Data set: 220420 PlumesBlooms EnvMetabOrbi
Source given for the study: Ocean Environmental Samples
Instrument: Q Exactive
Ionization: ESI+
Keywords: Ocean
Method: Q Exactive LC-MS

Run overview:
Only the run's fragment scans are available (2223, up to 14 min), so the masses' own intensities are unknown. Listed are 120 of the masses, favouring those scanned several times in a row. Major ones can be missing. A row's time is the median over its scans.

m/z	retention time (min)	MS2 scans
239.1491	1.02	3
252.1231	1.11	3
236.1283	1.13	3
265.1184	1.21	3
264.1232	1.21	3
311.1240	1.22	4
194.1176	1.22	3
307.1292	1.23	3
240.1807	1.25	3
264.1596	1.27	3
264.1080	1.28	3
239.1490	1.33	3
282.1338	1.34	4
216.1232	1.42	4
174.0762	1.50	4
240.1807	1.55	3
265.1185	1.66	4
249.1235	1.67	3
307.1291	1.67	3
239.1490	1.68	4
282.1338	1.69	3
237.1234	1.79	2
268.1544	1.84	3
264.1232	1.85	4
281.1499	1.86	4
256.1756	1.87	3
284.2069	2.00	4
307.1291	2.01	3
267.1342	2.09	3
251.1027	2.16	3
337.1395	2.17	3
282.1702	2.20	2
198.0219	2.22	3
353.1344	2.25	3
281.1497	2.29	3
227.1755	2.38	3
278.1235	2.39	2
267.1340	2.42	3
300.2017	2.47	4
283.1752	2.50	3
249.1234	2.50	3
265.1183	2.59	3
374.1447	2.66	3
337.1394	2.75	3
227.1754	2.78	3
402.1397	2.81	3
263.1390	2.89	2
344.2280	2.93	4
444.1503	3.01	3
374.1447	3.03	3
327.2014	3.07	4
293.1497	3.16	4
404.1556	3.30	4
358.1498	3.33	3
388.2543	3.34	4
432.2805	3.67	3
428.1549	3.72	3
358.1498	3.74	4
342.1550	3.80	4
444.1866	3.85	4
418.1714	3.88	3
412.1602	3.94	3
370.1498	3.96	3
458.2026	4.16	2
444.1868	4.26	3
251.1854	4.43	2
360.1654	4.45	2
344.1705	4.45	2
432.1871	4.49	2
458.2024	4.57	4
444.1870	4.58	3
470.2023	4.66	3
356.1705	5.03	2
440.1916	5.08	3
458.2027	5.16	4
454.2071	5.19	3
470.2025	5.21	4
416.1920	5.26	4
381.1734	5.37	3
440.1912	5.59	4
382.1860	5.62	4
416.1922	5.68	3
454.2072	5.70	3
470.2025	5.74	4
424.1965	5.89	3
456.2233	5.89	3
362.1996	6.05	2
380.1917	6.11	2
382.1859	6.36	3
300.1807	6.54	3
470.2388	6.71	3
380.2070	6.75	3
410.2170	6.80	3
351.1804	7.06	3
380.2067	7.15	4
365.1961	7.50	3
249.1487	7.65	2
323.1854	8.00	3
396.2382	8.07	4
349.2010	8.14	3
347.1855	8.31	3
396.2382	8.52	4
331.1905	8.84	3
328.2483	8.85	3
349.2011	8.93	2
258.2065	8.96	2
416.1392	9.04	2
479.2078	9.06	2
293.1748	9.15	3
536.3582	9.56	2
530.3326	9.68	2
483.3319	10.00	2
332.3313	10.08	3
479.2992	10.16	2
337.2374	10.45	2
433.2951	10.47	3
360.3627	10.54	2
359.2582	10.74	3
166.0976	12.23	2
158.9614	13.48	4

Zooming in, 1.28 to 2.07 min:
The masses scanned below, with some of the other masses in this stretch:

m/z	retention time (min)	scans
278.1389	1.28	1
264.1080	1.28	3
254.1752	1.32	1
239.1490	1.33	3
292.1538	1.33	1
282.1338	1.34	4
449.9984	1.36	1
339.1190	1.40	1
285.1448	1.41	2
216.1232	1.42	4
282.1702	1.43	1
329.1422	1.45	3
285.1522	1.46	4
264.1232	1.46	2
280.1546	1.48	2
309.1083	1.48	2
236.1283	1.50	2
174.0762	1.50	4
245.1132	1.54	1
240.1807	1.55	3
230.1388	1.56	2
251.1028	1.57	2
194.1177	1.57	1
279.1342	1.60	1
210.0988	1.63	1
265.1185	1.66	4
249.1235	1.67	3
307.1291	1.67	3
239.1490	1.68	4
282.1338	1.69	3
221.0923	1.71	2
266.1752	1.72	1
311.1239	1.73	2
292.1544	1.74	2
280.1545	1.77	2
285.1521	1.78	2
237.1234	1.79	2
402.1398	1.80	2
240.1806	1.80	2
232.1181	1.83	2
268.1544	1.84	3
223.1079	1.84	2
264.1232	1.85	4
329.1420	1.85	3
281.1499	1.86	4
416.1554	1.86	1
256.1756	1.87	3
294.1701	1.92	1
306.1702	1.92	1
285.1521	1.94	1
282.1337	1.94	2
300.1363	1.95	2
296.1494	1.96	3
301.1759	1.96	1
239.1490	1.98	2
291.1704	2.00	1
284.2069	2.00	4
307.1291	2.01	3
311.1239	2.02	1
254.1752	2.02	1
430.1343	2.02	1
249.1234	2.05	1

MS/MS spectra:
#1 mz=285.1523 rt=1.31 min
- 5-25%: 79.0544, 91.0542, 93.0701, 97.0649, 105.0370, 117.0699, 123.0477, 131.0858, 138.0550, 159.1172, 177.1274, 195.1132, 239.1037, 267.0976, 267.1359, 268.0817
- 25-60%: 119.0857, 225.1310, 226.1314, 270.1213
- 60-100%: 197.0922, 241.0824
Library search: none. No formula scored well. Neutral losses: C2H4O2 to 225.1310. By mass alone: 119.0857 C9H11+, 97.0649 C6H9O+, 93.0701 C7H9+, 91.0542 C7H7+, 79.0544 C6H7+.

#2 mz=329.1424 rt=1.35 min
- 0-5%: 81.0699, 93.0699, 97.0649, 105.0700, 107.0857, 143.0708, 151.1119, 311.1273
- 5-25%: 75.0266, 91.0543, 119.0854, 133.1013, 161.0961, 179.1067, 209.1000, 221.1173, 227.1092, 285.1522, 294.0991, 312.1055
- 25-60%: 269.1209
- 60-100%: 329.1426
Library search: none. Ranked ion formulas (unconfirmed): C16H25O5S+ 0.28. Neutral losses: CO2 to 285.1522, C2H4O2 to 269.1209. By mass alone: 151.1119 C10H15O+, 143.0708 C7H11O3+, 119.0854 C9H11+, 107.0857 C8H11+, 105.0700 C8H9+, 97.0649 C6H9O+, 93.0699 C7H9+, 91.0543 C7H7+, 81.0699 C6H9+. Commonly read as 91.0543 (benzyl or tropylium), though other structures fit.

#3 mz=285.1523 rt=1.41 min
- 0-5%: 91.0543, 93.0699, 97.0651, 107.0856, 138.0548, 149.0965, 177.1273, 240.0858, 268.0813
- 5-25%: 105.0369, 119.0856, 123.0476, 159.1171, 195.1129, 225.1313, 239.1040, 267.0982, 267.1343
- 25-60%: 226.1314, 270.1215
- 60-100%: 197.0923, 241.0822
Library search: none. No formula scored well. Neutral losses: C2H4O2 to 225.1313. By mass alone: 119.0856 C9H11+.

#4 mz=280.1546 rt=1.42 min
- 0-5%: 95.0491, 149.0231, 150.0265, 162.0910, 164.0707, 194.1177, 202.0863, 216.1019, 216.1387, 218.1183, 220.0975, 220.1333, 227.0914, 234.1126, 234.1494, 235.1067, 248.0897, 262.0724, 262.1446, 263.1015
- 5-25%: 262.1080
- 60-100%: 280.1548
Best ion formula, uncertain: C15H22NO4+.
Annotated peaks: 280.1548 = C15H22NO4+ precursor; 262.1446 = C15H20NO3+; 234.1494 = C14H20NO2+; 234.1126 = C13H16NO3+; 220.1333 = C13H18NO2+; 220.0975 = C12H14NO3+; 218.1183 = C13H16NO2+; 216.1387 = C14H18NO+; 216.1019 = C13H14NO2+; 202.0863 = C12H12NO2+; 194.1177 = C11H16NO2+; 164.0707 = C9H10NO2+; 162.0910 = C10H12NO+; 149.0231 = C8H5O3+; 95.0491 = C6H7O+

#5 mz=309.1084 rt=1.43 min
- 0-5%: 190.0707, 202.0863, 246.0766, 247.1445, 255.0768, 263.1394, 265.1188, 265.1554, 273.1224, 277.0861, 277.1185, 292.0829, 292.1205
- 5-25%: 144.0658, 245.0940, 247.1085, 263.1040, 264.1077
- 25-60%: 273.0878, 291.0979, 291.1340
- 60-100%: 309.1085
C14H17N2O6+; most likely C14H16N2O6 as [M+H]+. No structure assigned.
Annotated peaks: 309.1085 = C14H17N2O6+ precursor; 291.0979 = C14H15N2O5+; 273.0878 = C14H13N2O4+; 265.1188 = C13H17N2O4+; 255.0768 = C14H11N2O3+; 247.1085 = C13H15N2O3+; 246.0766 = C13H12NO4+; 202.0863 = C12H12NO2+; 190.0707 = C7H12NO5+; 144.0658 = C6H10NO3+

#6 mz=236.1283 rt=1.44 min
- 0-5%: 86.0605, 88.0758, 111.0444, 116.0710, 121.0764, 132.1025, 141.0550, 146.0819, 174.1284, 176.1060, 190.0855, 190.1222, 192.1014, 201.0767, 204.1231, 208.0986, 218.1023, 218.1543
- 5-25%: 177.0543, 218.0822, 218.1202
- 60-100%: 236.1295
Composition C13H18NO3+; not identified further.
Annotated peaks: 236.1295 = C13H18NO3+ precursor; 192.1014 = C11H14NO2+; 190.1222 = C12H16NO+; 190.0855 = C11H12NO2+; 177.0543 = C10H9O3+; 174.1284 = C12H16N+; 146.0819 = C6H12NO3+; 141.0550 = C7H9O3+; 132.1025 = C6H14NO2+; 116.0710 = C5H10NO2+; 111.0444 = C6H7O2+; 88.0758 = C4H10NO+; 86.0605 = C4H8NO+

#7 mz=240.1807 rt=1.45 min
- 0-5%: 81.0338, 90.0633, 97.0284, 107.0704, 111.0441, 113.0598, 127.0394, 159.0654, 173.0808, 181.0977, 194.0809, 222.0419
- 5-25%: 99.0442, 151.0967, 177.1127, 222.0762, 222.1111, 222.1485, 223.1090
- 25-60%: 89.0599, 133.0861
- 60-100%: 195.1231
C10H26NO5+; most likely C10H22O5 as [M+NH4]+. No structure assigned.
Annotated peaks: 195.1231 = C8H19O5+; 177.1127 = C8H17O4+; 151.0967 = C6H15O4+; 113.0598 = C6H9O2+; 107.0704 = C4H11O3+; 99.0442 = C5H7O2+; 89.0599 = C4H9O2+; 81.0338 = C5H5O+

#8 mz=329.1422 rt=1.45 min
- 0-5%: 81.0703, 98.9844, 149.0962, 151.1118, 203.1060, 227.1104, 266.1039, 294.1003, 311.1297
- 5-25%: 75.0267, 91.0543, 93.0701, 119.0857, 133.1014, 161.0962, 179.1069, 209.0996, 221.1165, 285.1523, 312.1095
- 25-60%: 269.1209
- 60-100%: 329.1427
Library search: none. Ranked ion formulas (unconfirmed): C16H25O5S+ 0.75. If right, neutral C16H24O5S, [M+H]+. Under C16H25O5S+: fragment formulas: 285.1523 C15H25O3S+, 269.1209 C14H21O3S+, 227.1104 C12H19O2S+, 221.1165 C13H17O3+, 209.0996 C12H17OS+, 203.1060 C13H15O2+, 179.1069 C11H15O2+, 161.0962 C11H13O+, 151.1118 C10H15O+, 149.0962 C10H13O+, 119.0857 C9H11+, 93.0701 C7H9+, 91.0543 C7H7+, 81.0703 C6H9+, 75.0267 C3H7S+. Neutral losses: CO2 to 285.1523, C2H4O2 to 269.1209.

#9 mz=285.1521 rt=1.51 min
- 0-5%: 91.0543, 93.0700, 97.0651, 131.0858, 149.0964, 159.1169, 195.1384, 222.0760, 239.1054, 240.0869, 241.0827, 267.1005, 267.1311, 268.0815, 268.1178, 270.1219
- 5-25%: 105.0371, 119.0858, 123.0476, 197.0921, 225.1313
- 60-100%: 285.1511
Best ion formula, uncertain: C15H25O3S+.
Annotated peaks: 285.1511 = C15H25O3S+ precursor; 225.1313 = C13H21OS+; 195.1384 = C12H19O2+; 149.0964 = C10H13O+; 131.0858 = C10H11+; 123.0476 = C4H11O2S+; 119.0858 = C9H11+; 105.0371 = C4H9OS+; 97.0651 = C6H9O+; 93.0700 = C7H9+; 91.0543 = C7H7+

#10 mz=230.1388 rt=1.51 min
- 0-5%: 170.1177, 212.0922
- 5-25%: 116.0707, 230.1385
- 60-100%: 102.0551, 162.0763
C11H20NO4+; most likely C11H19NO4 as [M+H]+. No structure assigned. Class: Carboxylic acids and derivatives.
Annotated peaks: 230.1385 = C11H20NO4+ precursor; 170.1177 = C9H16NO2+; 162.0763 = C6H12NO4+; 116.0707 = C5H10NO2+; 102.0551 = C4H8NO2+

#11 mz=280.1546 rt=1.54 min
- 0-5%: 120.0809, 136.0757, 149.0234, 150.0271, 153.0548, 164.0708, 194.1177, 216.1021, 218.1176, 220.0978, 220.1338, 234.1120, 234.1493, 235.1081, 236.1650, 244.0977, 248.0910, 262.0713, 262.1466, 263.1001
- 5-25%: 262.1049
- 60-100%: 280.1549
Best ion formula, uncertain: C15H22NO4+.
Annotated peaks: 280.1549 = C15H22NO4+ precursor; 236.1650 = C14H22NO2+; 234.1493 = C14H20NO2+; 234.1120 = C13H16NO3+; 220.1338 = C13H18NO2+; 220.0978 = C12H14NO3+; 218.1176 = C13H16NO2+; 216.1021 = C13H14NO2+; 194.1177 = C11H16NO2+; 164.0708 = C9H10NO2+; 153.0548 = C8H9O3+; 149.0234 = C8H5O3+; 136.0757 = C8H10NO+; 120.0809 = C8H10N+

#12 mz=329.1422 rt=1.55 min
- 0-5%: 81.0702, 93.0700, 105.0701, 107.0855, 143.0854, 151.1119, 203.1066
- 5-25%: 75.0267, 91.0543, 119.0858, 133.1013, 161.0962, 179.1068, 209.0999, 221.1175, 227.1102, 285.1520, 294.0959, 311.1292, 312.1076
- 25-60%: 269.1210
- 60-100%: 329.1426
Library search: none. Ranked ion formulas (unconfirmed): C16H25O5S+ 0.82. If right, neutral C16H24O5S, [M+H]+. Under C16H25O5S+: fragments: 285.1520 C15H25O3S+, 269.1210 C14H21O3S+, 227.1102 C12H19O2S+, 221.1175 C13H17O3+, 209.0999 C12H17OS+, 203.1066 C13H15O2+, 179.1068 C11H15O2+, 161.0962 C11H13O+, 151.1119 C10H15O+, 143.0854 C11H11+, 119.0858 C9H11+, 107.0855 C8H11+, 105.0701 C8H9+, 93.0700 C7H9+, 91.0543 C7H7+, 81.0702 C6H9+, 75.0267 C3H7S+. Neutral losses: CO2 to 285.1520, C2H4O2 to 269.1210.

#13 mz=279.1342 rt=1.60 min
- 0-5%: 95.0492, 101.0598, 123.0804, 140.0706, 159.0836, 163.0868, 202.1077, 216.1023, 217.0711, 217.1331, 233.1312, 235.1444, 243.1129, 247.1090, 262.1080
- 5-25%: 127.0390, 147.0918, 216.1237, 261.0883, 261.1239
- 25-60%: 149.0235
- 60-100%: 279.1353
Composition C14H19N2O4+; not identified further.
Annotated peaks: 279.1353 = C14H19N2O4+ precursor; 262.1080 = C14H16NO4+; 261.1239 = C14H17N2O3+; 243.1129 = C14H15N2O2+; 235.1444 = C13H19N2O2+; 217.1331 = C13H17N2O+; 216.1023 = C13H14NO2+; 202.1077 = C9H16NO4+; 163.0868 = C9H11N2O+; 149.0235 = C8H5O3+; 147.0918 = C9H11N2+; 140.0706 = C7H10NO2+; 127.0390 = C6H7O3+; 123.0804 = C8H11O+; 101.0598 = C5H9O2+; 95.0492 = C6H7O+

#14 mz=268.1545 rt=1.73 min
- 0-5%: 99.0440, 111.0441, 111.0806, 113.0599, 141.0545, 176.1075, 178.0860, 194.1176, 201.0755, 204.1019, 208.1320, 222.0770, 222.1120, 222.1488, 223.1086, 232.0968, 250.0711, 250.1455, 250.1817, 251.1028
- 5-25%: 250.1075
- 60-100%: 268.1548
Composition C14H22NO4+; not identified further.

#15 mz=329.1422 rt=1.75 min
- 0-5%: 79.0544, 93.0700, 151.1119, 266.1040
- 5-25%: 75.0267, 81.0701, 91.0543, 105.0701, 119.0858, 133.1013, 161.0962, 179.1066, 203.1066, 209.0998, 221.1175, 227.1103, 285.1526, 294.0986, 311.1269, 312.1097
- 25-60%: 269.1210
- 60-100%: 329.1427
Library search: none. Ranked ion formulas (unconfirmed): C16H25O5S+ 0.45. Neutral losses: CO2 to 285.1526, C2H4O2 to 269.1210. By mass alone: 151.1119 C10H15O+, 119.0858 C9H11+, 105.0701 C8H9+, 93.0700 C7H9+, 91.0543 C7H7+, 81.0701 C6H9+, 79.0544 C6H7+. Commonly read as 91.0543 (benzyl or tropylium), though other structures fit.

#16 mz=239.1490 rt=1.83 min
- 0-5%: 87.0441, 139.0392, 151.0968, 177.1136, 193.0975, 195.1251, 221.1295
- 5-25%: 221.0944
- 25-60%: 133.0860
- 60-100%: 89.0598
Likely pentaethylene glycol, OCCOCCOCCOCCOCCO (C10H22O6, [M+H]+). Class: Organooxygen compounds.
Structure candidates for C10H22O6 [M+H]+, most likely first: pentaethylene glycol, OCCOCCOCCOCCOCCO 84%; not listed 16%
Annotated peaks: 89.0598 = C4H9O2+ (*CCOCCO)

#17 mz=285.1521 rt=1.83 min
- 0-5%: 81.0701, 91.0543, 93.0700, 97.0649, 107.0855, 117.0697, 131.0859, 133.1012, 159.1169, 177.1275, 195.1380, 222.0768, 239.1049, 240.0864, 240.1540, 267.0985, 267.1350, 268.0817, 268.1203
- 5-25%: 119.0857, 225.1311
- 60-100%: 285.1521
Best ion formula, uncertain: C15H25O3S+. This scan alone may not settle the call.
Annotated peaks: 285.1521 = C15H25O3S+ precursor; 225.1311 = C13H21OS+; 195.1380 = C12H19O2+; 177.1275 = C12H17O+; 131.0859 = C10H11+; 119.0857 = C9H11+; 117.0697 = C9H9+; 107.0855 = C8H11+; 97.0649 = C6H9O+; 93.0700 = C7H9+; 91.0543 = C7H7+; 81.0701 = C6H9+

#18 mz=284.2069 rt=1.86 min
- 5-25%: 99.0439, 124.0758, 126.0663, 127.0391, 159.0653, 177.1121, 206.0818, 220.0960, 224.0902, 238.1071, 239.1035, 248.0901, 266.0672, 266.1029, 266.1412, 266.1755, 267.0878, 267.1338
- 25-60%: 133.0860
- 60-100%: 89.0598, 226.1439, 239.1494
C12H30NO6+; most likely C12H26O6 as [M+NH4]+. No structure assigned. Class: Organooxygen compounds.
Structure candidates for C12H26O6 [M+NH4]+, most likely first: 3,6,9,12,15-Pentaoxaheptadecan-1-ol, CCOCCOCCOCCOCCOCCO 41%; not listed 59%
Annotated peaks: 239.1494 = C10H23O6+; 127.0391 = C6H7O3+; 99.0439 = C5H7O2+; 89.0598 = C4H9O2+

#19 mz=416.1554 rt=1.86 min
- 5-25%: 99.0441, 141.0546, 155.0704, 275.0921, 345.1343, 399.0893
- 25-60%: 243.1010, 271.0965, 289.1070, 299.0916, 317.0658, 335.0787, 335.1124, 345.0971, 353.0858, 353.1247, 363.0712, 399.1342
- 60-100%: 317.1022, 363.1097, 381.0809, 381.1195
C18H26NO10+; most likely C18H22O10 as [M+NH4]+. No structure assigned.
Annotated peaks: 381.1195 = C18H21O9+; 345.0971 = C18H17O7+; 335.1124 = C17H19O7+; 317.1022 = C17H17O6+; 317.0658 = C16H13O7+; 299.0916 = C17H15O5+; 289.1070 = C16H17O5+; 275.0921 = C15H15O5+; 271.0965 = C16H15O4+; 243.1010 = C15H15O3+; 155.0704 = C8H11O3+; 141.0546 = C7H9O3+; 99.0441 = C5H7O2+

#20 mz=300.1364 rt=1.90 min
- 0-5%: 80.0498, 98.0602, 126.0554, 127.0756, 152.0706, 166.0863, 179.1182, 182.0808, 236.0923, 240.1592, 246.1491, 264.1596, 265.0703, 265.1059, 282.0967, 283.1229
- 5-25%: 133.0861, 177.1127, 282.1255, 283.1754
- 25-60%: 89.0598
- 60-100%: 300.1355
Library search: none. Ranked ion formulas (unconfirmed): C14H23NO4P+ 0.74; C15H23ClNO3+ 0.24. If right, neutral C14H22NO4P, [M+H]+. Under C14H23NO4P+: assigned product ions: 282.1255 C14H21NO3P+, 98.0602 C5H8NO+, 80.0498 C5H6N+. Neutral losses: H2O to 282.1255.

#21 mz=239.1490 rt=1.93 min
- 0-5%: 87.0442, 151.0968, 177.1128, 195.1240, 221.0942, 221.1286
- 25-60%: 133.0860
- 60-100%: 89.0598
Likely pentaethylene glycol, OCCOCCOCCOCCOCCO (C10H22O6, [M+H]+). Class: Organooxygen compounds.
Structure candidates for C10H22O6 [M+H]+, most likely first: pentaethylene glycol, OCCOCCOCCOCCOCCO 85%; not listed 15%
Annotated peaks: 89.0598 = C4H9O2+ (*CCOCCO)

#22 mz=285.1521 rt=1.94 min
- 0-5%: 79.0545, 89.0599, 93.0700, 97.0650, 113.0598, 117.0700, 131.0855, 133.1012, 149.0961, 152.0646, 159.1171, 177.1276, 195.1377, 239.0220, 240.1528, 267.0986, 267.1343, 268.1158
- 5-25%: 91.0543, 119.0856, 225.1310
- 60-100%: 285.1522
Best ion formula, uncertain: C15H25O3S+.
Annotated peaks: 285.1522 = C15H25O3S+ precursor; 225.1310 = C13H21OS+; 195.1377 = C12H19O2+; 177.1276 = C12H17O+; 152.0646 = C9H12S+•; 149.0961 = C10H13O+; 131.0855 = C10H11+; 119.0856 = C9H11+; 117.0700 = C9H9+; 113.0598 = C6H9O2+; 97.0650 = C6H9O+; 93.0700 = C7H9+; 91.0543 = C7H7+; 79.0545 = C6H7+

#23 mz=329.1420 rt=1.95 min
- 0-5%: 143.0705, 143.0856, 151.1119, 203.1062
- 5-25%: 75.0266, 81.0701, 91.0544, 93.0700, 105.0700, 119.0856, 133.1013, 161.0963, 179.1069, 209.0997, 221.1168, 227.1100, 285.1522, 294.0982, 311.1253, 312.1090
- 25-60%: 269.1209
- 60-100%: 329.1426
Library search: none. Ranked ion formulas (unconfirmed): C16H25O5S+ 0.65. If right, neutral C16H24O5S, [M+H]+. Under C16H25O5S+: peaks explained: 285.1522 C15H25O3S+, 269.1209 C14H21O3S+, 227.1100 C12H19O2S+, 221.1168 C13H17O3+, 209.0997 C12H17OS+, 203.1062 C13H15O2+, 179.1069 C11H15O2+, 161.0963 C11H13O+, 151.1119 C10H15O+, 143.0856 C11H11+, 143.0705 C7H11O3+, 119.0856 C9H11+, 105.0700 C8H9+, 93.0700 C7H9+, 91.0544 C7H7+, 81.0701 C6H9+, 75.0266 C3H7S+. Neutral losses: CO2 to 285.1522, C2H4O2 to 269.1209.

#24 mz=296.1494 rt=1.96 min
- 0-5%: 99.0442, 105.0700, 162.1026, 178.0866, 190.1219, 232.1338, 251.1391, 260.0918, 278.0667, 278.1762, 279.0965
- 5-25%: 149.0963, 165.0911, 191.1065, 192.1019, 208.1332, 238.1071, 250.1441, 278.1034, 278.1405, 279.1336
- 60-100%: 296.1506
C15H22NO5+; most likely C15H21NO5 as [M+H]+. No structure assigned.
Annotated peaks: 296.1506 = C15H22NO5+ precursor; 250.1441 = C14H20NO3+; 238.1071 = C12H16NO4+; 232.1338 = C14H18NO2+; 208.1332 = C12H18NO2+; 192.1019 = C11H14NO2+; 191.1065 = C12H15O2+; 190.1219 = C12H16NO+; 178.0866 = C10H12NO2+; 165.0911 = C10H13O2+; 149.0963 = C10H13O+; 105.0700 = C8H9+; 99.0442 = C5H7O2+

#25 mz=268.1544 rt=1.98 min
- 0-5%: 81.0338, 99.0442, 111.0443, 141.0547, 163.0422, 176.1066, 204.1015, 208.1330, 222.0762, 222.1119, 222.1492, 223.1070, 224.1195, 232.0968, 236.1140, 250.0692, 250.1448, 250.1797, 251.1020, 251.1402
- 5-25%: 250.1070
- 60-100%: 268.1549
Composition C14H22NO4+; not identified further.

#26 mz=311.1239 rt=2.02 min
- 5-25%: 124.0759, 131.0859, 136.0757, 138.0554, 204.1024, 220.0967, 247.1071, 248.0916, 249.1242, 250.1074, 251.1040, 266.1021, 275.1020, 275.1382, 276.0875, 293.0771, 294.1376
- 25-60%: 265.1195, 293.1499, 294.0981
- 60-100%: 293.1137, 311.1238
C14H19N2O6+; most likely C14H18N2O6 as [M+H]+. No structure assigned.
Annotated peaks: 311.1238 = C14H19N2O6+ precursor; 294.0981 = C14H16NO6+; 293.1137 = C14H17N2O5+; 276.0875 = C14H14NO5+; 275.1020 = C14H15N2O4+; 266.1021 = C13H16NO5+; 265.1195 = C13H17N2O4+; 250.1074 = C13H16NO4+; 249.1242 = C13H17N2O3+; 248.0916 = C13H14NO4+; 247.1071 = C13H15N2O3+; 220.0967 = C12H14NO3+; 204.1024 = C12H14NO2+; 138.0554 = C7H8NO2+; 136.0757 = C8H10NO+; 131.0859 = C10H11+; 124.0759 = C7H10NO+

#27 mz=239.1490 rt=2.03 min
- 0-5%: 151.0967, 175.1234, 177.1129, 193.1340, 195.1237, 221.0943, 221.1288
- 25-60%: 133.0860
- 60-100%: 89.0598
Likely pentaethylene glycol, OCCOCCOCCOCCOCCO (C10H22O6, [M+H]+). Class: Organooxygen compounds.
Structure candidates for C10H22O6 [M+H]+, most likely first: pentaethylene glycol, OCCOCCOCCOCCOCCO 84%; not listed 16%
Annotated peaks: 89.0598 = C4H9O2+ (*CCOCCO)

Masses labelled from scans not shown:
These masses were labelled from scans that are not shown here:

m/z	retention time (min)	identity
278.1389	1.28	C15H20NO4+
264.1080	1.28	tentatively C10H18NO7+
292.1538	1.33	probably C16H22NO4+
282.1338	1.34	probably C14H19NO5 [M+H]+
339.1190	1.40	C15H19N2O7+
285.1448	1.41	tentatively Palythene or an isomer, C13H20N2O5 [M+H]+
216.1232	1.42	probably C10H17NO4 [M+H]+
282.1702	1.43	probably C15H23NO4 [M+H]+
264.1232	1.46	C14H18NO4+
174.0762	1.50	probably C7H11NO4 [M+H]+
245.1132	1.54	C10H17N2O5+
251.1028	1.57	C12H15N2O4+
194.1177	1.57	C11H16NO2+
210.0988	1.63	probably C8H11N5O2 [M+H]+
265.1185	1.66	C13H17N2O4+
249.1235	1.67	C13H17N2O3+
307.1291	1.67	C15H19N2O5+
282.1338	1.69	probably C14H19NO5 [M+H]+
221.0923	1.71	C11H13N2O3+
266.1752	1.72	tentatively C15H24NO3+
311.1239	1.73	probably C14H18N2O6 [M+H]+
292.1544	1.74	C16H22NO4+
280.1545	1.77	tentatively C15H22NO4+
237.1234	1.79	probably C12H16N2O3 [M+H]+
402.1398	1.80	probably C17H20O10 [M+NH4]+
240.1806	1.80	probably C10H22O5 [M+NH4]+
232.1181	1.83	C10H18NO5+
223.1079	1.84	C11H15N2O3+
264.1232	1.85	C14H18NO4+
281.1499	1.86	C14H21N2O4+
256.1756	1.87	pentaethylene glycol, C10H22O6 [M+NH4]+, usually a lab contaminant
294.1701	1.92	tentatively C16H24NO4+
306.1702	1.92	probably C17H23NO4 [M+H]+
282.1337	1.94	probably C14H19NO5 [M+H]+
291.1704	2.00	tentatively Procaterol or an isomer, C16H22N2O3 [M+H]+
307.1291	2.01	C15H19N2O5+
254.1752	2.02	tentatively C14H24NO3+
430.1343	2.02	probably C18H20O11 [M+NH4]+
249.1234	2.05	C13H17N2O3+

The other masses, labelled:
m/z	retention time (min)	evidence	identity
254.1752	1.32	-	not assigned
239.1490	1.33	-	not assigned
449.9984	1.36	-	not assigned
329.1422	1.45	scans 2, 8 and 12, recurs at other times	not assigned (perhaps background, or a peak's tail)
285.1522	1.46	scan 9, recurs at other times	tentatively C15H25O3S+ (perhaps background, or a peak's tail)
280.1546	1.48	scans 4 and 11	tentatively C15H22NO4+
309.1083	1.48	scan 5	probably C14H16N2O6 [M+H]+
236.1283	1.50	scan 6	C13H18NO3+
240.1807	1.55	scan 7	probably C10H22O5 [M+NH4]+
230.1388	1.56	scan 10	probably C11H19NO4 [M+H]+
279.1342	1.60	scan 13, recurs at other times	C14H19N2O4+ (perhaps background, or a peak's tail)
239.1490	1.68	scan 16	likely pentaethylene glycol, C10H22O6 [M+H]+, usually a lab contaminant
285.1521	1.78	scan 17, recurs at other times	tentatively C15H25O3S+ (perhaps background, or a peak's tail)
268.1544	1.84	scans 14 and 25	probably C14H22NO4+
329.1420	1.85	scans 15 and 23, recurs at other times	not assigned (perhaps background, or a peak's tail)
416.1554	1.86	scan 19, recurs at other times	probably C18H22O10 [M+NH4]+ (perhaps background, or a peak's tail)
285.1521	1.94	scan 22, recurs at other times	tentatively C15H25O3S+ (perhaps background, or a peak's tail)
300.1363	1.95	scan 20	not assigned
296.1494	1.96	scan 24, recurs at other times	probably C15H21NO5 [M+H]+ (perhaps background, or a peak's tail)
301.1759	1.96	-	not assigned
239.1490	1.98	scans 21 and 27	likely pentaethylene glycol, C10H22O6 [M+H]+, usually a lab contaminant
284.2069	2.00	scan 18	probably C12H26O6 [M+NH4]+
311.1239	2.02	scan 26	probably C14H18N2O6 [M+H]+